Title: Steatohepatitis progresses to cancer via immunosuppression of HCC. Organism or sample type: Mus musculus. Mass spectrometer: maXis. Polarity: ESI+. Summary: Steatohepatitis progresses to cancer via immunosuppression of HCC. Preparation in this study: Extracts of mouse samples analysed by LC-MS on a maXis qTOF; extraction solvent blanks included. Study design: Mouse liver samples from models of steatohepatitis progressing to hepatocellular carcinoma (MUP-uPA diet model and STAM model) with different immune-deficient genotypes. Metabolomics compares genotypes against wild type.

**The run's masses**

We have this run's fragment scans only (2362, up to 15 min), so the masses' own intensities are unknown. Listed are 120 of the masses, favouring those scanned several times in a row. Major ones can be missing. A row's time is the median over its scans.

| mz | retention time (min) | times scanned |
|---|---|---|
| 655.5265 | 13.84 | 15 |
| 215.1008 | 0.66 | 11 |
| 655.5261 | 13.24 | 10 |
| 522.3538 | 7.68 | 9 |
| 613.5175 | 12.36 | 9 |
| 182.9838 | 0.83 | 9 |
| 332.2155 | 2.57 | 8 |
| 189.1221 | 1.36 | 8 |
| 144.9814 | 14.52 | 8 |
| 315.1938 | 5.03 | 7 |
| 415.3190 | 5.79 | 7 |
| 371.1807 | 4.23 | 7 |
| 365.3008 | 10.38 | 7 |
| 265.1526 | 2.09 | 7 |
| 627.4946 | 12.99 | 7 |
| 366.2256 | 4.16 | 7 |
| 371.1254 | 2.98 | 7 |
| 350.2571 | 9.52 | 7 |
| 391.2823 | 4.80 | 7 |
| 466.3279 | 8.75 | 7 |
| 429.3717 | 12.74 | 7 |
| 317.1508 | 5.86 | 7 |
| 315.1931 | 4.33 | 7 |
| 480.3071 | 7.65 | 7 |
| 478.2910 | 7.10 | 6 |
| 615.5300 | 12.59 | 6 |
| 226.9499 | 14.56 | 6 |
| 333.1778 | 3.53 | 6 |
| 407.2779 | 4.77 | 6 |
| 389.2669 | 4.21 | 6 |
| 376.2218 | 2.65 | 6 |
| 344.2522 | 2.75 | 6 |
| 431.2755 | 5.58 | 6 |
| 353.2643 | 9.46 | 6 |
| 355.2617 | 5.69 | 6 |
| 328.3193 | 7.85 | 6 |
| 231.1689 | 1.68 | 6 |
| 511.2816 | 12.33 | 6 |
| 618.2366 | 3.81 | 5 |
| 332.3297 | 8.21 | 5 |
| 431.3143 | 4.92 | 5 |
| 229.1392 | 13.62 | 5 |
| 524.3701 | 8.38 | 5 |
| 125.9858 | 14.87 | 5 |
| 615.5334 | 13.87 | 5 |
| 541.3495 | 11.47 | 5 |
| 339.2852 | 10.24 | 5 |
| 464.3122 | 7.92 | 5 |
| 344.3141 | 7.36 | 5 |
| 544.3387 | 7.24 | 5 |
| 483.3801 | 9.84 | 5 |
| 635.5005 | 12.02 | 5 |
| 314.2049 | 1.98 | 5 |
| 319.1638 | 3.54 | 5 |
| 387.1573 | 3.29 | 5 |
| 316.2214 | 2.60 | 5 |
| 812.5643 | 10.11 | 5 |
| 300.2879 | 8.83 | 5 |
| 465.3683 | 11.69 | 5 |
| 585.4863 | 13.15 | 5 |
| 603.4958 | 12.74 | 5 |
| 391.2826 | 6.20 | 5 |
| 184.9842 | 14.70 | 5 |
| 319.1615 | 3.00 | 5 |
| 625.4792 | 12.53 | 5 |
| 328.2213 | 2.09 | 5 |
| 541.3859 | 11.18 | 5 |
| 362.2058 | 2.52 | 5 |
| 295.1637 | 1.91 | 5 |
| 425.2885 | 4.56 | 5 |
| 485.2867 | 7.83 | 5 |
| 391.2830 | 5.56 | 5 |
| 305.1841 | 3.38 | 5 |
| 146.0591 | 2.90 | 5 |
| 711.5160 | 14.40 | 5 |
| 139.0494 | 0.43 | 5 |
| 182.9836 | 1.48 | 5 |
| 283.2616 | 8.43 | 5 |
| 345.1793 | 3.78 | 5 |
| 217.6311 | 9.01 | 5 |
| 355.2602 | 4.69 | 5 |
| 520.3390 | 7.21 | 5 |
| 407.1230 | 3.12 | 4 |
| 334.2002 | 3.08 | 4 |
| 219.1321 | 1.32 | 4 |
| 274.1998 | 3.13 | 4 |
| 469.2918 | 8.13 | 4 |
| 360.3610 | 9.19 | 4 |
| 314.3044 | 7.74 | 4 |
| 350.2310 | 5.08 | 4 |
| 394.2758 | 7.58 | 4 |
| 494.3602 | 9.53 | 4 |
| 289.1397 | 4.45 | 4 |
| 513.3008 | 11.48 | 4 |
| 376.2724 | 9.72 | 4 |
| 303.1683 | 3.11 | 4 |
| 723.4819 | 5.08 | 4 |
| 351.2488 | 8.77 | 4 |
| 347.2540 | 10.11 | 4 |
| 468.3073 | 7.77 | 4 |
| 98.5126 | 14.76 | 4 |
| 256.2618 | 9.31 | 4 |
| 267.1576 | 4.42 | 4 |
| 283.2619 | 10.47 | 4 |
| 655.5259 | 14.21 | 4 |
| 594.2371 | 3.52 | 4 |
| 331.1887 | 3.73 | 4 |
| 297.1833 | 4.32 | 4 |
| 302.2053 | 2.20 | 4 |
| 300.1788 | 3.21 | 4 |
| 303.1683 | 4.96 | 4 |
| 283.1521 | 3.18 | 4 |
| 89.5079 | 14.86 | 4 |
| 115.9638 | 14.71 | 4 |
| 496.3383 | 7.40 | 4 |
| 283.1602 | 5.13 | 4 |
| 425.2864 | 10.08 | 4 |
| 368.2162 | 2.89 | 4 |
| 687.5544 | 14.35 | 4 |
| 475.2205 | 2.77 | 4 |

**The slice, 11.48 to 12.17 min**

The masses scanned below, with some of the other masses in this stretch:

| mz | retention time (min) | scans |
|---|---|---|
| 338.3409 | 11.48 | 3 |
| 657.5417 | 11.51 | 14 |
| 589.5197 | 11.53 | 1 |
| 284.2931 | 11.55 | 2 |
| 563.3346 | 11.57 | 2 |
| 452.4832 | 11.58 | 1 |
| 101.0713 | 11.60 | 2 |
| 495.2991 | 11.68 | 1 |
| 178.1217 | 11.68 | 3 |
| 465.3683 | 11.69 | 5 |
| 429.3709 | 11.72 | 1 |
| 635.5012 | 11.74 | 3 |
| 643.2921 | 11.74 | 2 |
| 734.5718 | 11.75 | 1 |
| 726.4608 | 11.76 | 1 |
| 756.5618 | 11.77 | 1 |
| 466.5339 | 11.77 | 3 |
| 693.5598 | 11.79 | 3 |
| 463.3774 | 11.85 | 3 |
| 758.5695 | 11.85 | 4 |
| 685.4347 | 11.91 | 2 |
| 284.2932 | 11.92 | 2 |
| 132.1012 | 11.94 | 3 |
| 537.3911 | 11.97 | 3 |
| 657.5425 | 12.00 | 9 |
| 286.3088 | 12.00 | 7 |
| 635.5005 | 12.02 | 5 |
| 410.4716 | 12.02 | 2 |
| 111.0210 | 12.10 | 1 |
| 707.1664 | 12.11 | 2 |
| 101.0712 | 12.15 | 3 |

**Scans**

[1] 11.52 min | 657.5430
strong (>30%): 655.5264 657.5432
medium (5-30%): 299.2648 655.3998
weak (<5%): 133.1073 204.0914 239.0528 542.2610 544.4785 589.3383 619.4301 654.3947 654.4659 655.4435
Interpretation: Tentative composition C40H74NaO5+. A better scan would help confirm this.

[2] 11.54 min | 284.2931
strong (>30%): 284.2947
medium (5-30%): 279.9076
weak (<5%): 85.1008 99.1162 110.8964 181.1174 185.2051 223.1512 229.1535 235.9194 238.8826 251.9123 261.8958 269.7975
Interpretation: Tentative composition C18H38NO+. A better scan would help confirm this.

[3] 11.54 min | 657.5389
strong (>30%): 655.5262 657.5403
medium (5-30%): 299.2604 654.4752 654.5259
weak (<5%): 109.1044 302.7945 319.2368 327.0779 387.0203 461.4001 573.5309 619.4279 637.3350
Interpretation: Tentative composition C40H74NaO5+. A better scan would help confirm this.

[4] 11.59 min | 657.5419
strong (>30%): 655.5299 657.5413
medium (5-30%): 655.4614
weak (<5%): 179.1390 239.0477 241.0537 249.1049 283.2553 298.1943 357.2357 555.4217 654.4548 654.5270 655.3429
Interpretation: Tentative composition C40H74NaO5+. A better scan would help confirm this.

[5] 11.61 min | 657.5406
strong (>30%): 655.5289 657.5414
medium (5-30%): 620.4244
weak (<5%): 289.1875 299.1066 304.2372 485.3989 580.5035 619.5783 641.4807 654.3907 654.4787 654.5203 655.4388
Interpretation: Tentative composition C40H74NaO5+. A better scan would help confirm this.

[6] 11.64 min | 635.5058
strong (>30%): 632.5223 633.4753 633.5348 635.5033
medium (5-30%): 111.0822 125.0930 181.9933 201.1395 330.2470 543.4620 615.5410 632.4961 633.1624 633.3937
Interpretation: Tentative composition C38H68NO6+. The selected precursor is its M+1 isotope peak.

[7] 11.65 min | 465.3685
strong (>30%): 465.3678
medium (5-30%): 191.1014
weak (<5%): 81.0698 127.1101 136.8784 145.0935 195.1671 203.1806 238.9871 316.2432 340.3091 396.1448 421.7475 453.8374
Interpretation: Unknown.

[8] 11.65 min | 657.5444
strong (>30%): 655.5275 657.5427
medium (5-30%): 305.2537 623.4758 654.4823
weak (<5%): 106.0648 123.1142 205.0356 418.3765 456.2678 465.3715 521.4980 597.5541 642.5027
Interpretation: Tentative composition C40H74NaO5+. A better scan would help confirm this.

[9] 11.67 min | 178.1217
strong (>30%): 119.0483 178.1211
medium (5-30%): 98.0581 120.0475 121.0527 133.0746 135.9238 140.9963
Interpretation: The ion is C11H16NO+. A better scan would help confirm this.

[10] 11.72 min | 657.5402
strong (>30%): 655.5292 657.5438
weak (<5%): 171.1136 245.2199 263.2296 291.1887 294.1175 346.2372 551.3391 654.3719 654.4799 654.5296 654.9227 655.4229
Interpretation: Tentative composition C40H74NaO5+. A better scan would help confirm this.

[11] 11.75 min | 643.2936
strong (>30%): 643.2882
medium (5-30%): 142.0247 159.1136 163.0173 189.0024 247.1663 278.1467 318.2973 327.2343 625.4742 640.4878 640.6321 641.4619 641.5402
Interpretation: Tentative composition C33H50NaO7P2+. Another ion of the same compound would help confirm this.

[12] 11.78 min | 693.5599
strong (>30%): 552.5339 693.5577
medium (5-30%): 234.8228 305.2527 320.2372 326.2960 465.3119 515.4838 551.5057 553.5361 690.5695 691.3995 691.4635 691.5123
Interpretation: Likely formula C37H77N2O7P ([M+H]+, ion C37H78N2O7P+). A better scan would help confirm this.
Peak formulas, by exact mass:
  465.3119 C22H46N2O6P+
  515.4838 C35H63O2+
  552.5339 C35H70NO3+
  693.5577 precursor

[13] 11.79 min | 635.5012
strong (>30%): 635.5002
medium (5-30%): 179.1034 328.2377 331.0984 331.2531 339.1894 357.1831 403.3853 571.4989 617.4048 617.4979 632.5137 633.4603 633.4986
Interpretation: Unassigned.

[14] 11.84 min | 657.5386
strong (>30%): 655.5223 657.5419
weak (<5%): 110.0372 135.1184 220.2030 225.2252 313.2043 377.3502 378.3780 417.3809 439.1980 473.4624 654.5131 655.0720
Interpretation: Tentative composition C40H74NaO5+. A better scan would help confirm this.

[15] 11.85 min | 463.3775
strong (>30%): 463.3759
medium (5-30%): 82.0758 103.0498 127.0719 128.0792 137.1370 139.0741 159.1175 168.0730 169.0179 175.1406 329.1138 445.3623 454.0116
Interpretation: Tentative composition C29H51O4+.

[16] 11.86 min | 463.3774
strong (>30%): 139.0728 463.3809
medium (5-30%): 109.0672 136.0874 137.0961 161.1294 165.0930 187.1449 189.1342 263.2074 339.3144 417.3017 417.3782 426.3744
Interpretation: The ion is C29H51O4+. A better scan would help confirm this.

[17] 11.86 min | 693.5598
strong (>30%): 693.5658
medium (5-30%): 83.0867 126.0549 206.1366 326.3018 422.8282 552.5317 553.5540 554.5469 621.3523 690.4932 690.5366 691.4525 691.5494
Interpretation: Fragments with one fitting formula: 83.0867 C6H11+.

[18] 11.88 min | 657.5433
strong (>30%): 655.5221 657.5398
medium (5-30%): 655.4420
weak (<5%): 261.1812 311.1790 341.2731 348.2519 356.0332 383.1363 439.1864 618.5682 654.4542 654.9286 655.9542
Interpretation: Tentative composition C40H74NaO5+. A better scan would help confirm this.

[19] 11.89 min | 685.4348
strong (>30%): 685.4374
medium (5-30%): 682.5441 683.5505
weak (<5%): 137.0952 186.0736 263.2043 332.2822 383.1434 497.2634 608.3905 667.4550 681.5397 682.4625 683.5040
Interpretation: Tentative composition C42H63NaO4P+. Another ion of the same compound would help confirm this.

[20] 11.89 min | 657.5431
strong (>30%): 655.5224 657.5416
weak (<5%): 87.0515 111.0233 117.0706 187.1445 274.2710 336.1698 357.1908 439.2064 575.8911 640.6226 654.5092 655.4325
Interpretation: Tentative composition C40H74NaO5+. A better scan would help confirm this.

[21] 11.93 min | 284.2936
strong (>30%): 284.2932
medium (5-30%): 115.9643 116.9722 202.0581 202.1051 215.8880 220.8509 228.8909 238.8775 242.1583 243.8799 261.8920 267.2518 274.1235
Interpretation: Tentative composition C18H38NO+. A better scan would help confirm this.

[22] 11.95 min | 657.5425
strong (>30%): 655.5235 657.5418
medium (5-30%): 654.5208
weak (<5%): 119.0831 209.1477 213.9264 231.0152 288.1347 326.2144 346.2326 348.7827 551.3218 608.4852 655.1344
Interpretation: Tentative composition C40H74NaO5+. A better scan would help confirm this.

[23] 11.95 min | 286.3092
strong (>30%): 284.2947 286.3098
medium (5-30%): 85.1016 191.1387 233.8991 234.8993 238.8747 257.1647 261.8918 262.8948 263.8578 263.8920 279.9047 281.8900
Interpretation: Tentative composition C18H40NO+. A better scan would help confirm this.

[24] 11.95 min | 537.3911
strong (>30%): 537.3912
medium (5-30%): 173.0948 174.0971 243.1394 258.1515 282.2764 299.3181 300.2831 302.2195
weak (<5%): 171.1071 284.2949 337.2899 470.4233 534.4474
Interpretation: Tentative composition C33H54NaO4+. Another ion of the same compound would help confirm this.

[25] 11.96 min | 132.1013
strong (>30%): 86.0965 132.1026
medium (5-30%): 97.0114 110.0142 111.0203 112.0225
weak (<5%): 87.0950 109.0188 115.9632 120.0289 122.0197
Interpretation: Likely formula C6H13NO2 ([M+H]+, ion C6H14NO2+). Class: Carboxylic acids and derivatives. A better scan would help confirm this.
Possible structures for C6H13NO2 [M+H]+ (probability):
  Leucine, CC(C)CC(N)C(=O)O 16%
  Isoleucine, CCC(C)C(N)C(=O)O 7%
  other 77%
Peak formulas, by exact mass:
  86.0965 C5H12N+
  132.1026 precursor

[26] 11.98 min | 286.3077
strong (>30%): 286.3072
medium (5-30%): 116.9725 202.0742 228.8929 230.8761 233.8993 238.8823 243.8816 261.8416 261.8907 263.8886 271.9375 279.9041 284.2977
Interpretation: Tentative composition C18H40NO+. A better scan would help confirm this.

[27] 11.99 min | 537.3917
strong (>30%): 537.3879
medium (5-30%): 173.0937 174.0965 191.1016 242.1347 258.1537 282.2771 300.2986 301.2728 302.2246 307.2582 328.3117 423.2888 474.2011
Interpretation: Tentative composition C33H54NaO4+. Another ion of the same compound would help confirm this.

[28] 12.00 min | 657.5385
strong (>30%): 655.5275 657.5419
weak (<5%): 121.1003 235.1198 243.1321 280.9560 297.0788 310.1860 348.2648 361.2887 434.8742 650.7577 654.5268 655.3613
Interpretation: Tentative composition C40H74NaO5+. A better scan would help confirm this.

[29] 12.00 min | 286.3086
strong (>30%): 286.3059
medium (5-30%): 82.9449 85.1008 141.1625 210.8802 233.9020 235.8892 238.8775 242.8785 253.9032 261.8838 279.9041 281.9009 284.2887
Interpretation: Fragments with one fitting formula: 141.1625 C10H21+, 85.1008 C6H13+.

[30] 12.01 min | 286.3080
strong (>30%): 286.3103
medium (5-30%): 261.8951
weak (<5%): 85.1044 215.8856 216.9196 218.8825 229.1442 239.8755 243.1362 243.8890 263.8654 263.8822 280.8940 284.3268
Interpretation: The ion is C18H40NO+. A better scan would help confirm this.

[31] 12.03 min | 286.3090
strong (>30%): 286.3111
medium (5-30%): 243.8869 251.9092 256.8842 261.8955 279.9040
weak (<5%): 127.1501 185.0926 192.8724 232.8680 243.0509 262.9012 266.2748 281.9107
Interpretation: Tentative composition C18H40NO+. A better scan would help confirm this.

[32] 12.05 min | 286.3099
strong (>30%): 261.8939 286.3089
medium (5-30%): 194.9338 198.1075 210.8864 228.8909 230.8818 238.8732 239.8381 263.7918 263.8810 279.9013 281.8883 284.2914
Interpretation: The ion is C18H40NO+. A better scan would help confirm this.

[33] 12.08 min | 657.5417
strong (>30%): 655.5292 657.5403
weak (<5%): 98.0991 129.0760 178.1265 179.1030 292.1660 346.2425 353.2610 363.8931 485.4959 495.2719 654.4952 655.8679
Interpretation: Tentative composition C40H74NaO5+. A better scan would help confirm this.

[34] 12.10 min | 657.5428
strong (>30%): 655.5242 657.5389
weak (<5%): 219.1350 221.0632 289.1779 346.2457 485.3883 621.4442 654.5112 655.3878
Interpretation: Tentative composition C40H74NaO5+. A better scan would help confirm this.

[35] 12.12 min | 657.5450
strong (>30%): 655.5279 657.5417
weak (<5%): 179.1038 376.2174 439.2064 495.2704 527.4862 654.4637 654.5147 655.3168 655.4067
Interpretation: Tentative composition C40H74NaO5+. A better scan would help confirm this.

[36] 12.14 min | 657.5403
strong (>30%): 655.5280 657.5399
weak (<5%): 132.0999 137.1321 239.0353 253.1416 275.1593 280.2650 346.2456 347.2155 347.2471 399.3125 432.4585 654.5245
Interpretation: Tentative composition C40H74NaO5+. A better scan would help confirm this.

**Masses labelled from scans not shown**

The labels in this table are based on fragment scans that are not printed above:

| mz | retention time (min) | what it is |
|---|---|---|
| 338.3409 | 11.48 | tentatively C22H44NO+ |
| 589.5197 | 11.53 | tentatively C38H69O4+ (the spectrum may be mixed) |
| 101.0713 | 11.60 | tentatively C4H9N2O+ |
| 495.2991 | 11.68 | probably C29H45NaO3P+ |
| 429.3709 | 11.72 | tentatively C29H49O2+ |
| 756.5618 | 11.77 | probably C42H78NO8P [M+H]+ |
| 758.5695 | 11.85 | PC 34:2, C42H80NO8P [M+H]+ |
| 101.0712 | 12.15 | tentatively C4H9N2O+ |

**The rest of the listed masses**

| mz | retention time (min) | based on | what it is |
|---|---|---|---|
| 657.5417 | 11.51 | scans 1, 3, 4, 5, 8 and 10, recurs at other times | tentatively C40H74NaO5+ (perhaps background, or a peak's tail) |
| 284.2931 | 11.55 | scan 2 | tentatively C18H38NO+ |
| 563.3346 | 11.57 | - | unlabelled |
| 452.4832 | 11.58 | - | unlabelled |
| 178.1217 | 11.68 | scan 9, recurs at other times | probably C11H16NO+ (perhaps background, or a peak's tail) |
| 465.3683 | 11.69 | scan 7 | unlabelled |
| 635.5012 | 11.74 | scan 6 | perhaps an isotope peak of C38H68NO6+ |
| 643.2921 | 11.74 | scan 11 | tentatively C33H50NaO7P2+ |
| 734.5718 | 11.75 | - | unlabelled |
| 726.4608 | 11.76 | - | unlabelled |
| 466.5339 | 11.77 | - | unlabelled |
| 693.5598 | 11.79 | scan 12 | probably C37H77N2O7P [M+H]+ |
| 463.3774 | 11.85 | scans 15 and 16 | tentatively C29H51O4+ |
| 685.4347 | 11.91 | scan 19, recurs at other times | tentatively C42H63NaO4P+ (perhaps background, or a peak's tail) |
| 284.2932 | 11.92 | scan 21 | tentatively C18H38NO+ |
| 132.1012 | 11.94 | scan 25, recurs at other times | probably C6H13NO2 [M+H]+ (perhaps background, or a peak's tail) |
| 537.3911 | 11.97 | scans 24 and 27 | tentatively C33H54NaO4+ |
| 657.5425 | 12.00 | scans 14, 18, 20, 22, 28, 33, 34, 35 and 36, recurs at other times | tentatively C40H74NaO5+ (perhaps background, or a peak's tail) |
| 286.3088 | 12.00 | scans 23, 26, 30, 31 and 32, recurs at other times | tentatively C18H40NO+ (perhaps background, or a peak's tail) |
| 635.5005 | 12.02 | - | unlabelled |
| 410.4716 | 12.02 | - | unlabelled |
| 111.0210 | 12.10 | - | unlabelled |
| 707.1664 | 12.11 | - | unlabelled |